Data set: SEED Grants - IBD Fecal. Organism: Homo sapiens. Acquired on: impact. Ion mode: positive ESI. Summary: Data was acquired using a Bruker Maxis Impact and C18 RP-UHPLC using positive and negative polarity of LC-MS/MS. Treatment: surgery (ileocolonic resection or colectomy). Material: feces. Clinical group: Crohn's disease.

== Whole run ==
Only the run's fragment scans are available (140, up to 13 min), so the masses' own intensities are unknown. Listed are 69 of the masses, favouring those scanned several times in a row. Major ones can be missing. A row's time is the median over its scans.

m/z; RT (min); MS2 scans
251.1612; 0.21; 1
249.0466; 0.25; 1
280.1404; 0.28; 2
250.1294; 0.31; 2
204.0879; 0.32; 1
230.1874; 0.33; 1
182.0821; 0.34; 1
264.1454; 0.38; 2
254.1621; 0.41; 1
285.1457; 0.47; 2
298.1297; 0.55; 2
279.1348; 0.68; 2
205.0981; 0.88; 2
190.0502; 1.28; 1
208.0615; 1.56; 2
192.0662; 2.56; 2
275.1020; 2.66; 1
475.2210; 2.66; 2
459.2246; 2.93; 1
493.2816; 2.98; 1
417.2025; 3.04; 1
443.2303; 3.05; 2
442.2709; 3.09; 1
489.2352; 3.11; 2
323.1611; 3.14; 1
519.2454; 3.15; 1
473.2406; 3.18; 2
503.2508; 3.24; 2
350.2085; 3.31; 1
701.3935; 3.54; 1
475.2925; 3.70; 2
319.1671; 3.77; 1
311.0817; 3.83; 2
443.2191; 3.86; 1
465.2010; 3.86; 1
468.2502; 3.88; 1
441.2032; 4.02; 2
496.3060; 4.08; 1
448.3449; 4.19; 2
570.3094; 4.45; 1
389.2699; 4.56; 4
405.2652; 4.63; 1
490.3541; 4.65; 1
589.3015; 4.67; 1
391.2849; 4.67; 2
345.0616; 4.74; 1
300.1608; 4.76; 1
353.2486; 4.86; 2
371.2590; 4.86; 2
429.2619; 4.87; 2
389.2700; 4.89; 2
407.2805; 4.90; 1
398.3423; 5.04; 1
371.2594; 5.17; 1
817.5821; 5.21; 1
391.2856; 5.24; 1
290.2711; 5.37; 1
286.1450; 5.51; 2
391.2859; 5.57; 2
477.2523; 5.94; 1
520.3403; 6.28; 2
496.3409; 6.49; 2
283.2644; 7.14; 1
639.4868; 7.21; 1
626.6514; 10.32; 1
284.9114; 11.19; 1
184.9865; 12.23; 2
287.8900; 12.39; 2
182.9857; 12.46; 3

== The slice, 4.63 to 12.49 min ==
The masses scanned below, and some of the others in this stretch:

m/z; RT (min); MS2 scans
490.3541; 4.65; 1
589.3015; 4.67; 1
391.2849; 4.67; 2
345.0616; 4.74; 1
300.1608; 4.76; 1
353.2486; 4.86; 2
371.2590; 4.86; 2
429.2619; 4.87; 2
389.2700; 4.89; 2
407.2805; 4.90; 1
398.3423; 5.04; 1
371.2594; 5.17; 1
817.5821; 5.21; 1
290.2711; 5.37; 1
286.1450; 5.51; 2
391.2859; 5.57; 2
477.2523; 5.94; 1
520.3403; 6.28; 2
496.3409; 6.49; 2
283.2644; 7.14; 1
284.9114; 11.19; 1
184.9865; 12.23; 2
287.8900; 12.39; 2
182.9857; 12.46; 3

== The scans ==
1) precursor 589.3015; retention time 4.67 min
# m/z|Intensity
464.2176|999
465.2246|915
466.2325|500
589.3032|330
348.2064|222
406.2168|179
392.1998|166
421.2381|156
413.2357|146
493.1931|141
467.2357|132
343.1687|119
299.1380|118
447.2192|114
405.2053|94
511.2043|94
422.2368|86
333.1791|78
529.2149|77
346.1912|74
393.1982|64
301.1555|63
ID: C33H41N4O6+; most likely C33H40N4O6 as [M+H]+. No structure assigned. Confidence 0.85.
Chance of each structure for C33H40N4O6 [M+H]+:
- CC=C1C(=CC2=NC(=Cc3[nH]c(CC4NC(=O)C(CC)=C4C)c(C)c3CCC(=O)O)C(CCC(=O)O)=C2C)NC(=O)C1C (in silico): 0.13
- other: 0.87
Annotated peaks:
- 299.1380 C14H21NO6+•
- 301.1555 C17H21N2O3+
- 333.1791 C13H25N4O6+
- 346.1912 C22H24N3O+
- 348.2064 C19H28N2O4+•
- 393.1982 C27H25N2O+ (C6H16N2O5 lost)
- 447.2192 C28H31O5+ (C5H10N4O lost)
- 464.2176 C26H30N3O5+ (C7H11NO lost)
- 589.3032 precursor

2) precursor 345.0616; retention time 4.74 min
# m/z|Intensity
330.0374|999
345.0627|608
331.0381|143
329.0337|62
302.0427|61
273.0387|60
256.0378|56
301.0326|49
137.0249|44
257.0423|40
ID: C17H13O8+; most likely C17H12O8 as [M+H]+. No structure assigned. This scan alone may not settle the call. Confidence 0.91.
Chance of each structure for C17H12O8 [M+H]+:
- 5,3',4'-Trihydroxy-3-methoxy-6,7-methylenedioxyflavone, COc1c(-c2ccc(O)c(O)c2)oc2cc3c(c(O)c2c1=O)OCO3: 0.43
- Wharangin, COc1c(-c2ccc(O)c(O)c2)oc2c3c(cc(O)c2c1=O)OCO3: 0.05
- other: 0.52
Annotated peaks:
- 330.0374 C16H10O8+•
- 345.0627 precursor

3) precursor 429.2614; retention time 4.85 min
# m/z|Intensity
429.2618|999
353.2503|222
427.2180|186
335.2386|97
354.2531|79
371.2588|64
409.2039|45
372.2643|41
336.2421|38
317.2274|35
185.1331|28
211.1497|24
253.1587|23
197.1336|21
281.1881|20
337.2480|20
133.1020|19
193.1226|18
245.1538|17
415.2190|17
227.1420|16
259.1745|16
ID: [M+Na]+ of C24H38O5; best candidate, uncertain: 7-Ketodeoxycholic acid, CC(CCC(=O)O)C1CCC2C3C(=O)CC4CC(O)CCC4(C)C3CC(O)C12C. Confidence 0.55.
Chance of each structure for C24H38O5 [M+Na]+:
- 7-Ketodeoxycholic acid, CC(CCC(=O)O)C1CCC2C3C(=O)CC4CC(O)CCC4(C)C3CC(O)C12C: 0.55
- CC(CCC(=O)O)C1CCC2C3C(=O)C(O)C4CC(O)CCC4(C)C3CCC12C: 0.07
- CC(CCC(=O)O)C1CCC2C3C(=O)CC4CC(O)CCC4(C)C3C(O)CC12C: 0.06
- other: 0.32
Annotated peaks:
- 133.1020 C10H13+
- 185.1331 C14H17+
- 193.1226 C12H17O2+
- 197.1336 C15H17+
- 211.1497 C16H19+
- 227.1420 C14H20NaO+
- 245.1538 C16H21O2+ (C8H17NaO3 lost)
- 253.1587 C16H22NaO+ (C8H16O4 lost)
- 281.1881 C18H26NaO+ (C6H12O4 lost)
- 335.2386 C24H31O+
- 353.2503 C24H33O2+
- 372.2643 C22H37NaO3+•
- 429.2618 precursor

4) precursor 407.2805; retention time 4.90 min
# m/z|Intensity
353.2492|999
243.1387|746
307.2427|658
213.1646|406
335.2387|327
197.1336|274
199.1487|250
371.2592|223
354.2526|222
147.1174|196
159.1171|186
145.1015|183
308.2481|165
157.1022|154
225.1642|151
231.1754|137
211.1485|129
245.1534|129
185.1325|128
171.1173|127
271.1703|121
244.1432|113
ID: Appears at about the same time as scan 3, and together they fit one molecule, C24H38O5, as [M+Na]+ there and [M+H]+ here. Going by this scan only: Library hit: 3-alpha-7-beta-12-keto; C24H38O5; [M+H]+; CC(CCC(=O)O)C1CCC2C3C(O)CC4CC(O)CCC4(C)C3CC(=O)C12C.
Annotated peaks:
- 145.1015 C11H13+
- 147.1174 C11H15+
- 157.1022 C12H13+
- 159.1171 C12H15+
- 171.1173 C13H15+
- 185.1325 C14H17+
- 197.1336 C15H17+
- 199.1487 C15H19+
- 211.1485 C16H19+
- 213.1646 C16H21+ (C8H18O5 lost)
- 231.1754 C16H23O+ (C8H16O4 lost)
- 245.1534 C16H21O2+ (C8H18O3 lost)
- 307.2427 C23H31+
- 335.2387 C24H31O+
- 353.2492 C24H33O2+ (3 H2O lost)
- 371.2592 C24H35O3+ (2 H2O lost)

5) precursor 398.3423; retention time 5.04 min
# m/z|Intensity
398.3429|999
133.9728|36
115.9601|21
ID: The ion is C27H44NO+. This scan alone may not settle the call.

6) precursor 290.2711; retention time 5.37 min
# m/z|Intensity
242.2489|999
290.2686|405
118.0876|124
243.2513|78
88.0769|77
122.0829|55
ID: C16H36NO3+; most likely C16H35NO3 as [M+H]+. No structure assigned. Confidence 0.81. Class: Organonitrogen compounds.
Chance of each structure for C16H35NO3 [M+H]+:
- N,N-bis(2-hydroxyethyl)dodecan-1-amine oxide, CCCCCCCCCCCC[N+]([O-])(CCO)CCO: 0.46
- other: 0.54
Annotated peaks:
- 88.0769 C4H10NO+
- 118.0876 C5H12NO2+ (C11H24O lost)
- 242.2489 C15H32NO+ (CH4O2 lost)
- 290.2686 precursor

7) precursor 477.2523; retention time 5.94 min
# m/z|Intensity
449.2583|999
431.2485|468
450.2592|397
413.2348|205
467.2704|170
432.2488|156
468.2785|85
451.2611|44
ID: Neutral losses: CO to 449.2583, CH2O2 to 431.2485, CH2O2 + H2O to 413.2348.

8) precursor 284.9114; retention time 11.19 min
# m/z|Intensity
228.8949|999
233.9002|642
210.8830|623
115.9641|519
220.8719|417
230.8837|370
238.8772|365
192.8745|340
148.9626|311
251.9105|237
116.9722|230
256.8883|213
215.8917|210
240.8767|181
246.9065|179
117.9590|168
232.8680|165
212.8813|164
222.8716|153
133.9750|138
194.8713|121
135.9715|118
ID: Likely inorganic or metal-containing ion. Confidence 0.80.

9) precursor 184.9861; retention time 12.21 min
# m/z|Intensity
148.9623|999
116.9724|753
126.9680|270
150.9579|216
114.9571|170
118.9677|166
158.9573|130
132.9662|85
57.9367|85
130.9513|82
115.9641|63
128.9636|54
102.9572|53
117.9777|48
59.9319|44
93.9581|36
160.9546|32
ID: Likely inorganic or metal-containing ion. Confidence 0.80.

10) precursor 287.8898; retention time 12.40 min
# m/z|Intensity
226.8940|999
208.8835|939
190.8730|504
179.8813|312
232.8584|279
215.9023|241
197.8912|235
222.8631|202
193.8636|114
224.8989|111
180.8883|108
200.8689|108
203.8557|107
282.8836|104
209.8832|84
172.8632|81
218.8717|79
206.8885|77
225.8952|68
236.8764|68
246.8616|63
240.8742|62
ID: Likely inorganic or metal-containing ion. Confidence 0.80.

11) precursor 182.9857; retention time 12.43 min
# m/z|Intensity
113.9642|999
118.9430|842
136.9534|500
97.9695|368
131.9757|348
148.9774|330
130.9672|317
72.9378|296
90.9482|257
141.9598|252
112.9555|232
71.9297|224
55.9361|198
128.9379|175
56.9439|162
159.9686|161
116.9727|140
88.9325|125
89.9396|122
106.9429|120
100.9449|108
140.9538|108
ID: Likely inorganic or metal-containing ion. Confidence 0.80.

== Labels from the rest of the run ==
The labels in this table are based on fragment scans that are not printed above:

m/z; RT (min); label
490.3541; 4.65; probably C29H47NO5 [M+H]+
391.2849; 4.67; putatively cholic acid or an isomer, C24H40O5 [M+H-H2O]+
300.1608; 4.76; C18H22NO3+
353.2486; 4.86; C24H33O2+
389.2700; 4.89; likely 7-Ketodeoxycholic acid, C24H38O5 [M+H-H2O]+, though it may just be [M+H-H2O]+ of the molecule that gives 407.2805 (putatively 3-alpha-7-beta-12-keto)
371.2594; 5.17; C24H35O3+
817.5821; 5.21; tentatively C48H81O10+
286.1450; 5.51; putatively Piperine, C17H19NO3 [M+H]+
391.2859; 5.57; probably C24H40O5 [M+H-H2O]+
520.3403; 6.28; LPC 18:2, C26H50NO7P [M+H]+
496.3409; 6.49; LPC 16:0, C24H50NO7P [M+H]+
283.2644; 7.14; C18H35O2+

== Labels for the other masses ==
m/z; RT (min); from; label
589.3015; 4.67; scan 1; probably C33H40N4O6 [M+H]+
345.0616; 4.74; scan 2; probably C17H12O8 [M+H]+
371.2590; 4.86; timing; probably [M+H-2H2O]+ of the molecule that gives 407.2805 (putatively 3-alpha-7-beta-12-keto)
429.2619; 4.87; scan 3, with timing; tentatively 7-Ketodeoxycholic acid, C24H38O5 [M+Na]+, though it may just be [M+Na]+ of the molecule that gives 407.2805 (putatively 3-alpha-7-beta-12-keto)
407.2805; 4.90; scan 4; putatively 3-alpha-7-beta-12-keto, C24H38O5 [M+H]+
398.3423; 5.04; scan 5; probably C27H44NO+
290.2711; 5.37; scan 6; probably C16H35NO3 [M+H]+
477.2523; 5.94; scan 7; unlabelled
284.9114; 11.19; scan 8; probably an inorganic or metal-containing ion
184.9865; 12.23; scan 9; probably an inorganic or metal-containing ion
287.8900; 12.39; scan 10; probably an inorganic or metal-containing ion
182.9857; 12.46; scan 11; probably an inorganic or metal-containing ion

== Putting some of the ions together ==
- At 4.90 min, 2 masses probably come from one molecule, putatively 3-alpha-7-beta-12-keto (C24H38O5): 407.2805 [M+H]+ and 371.2590 [M+H-2H2O]+.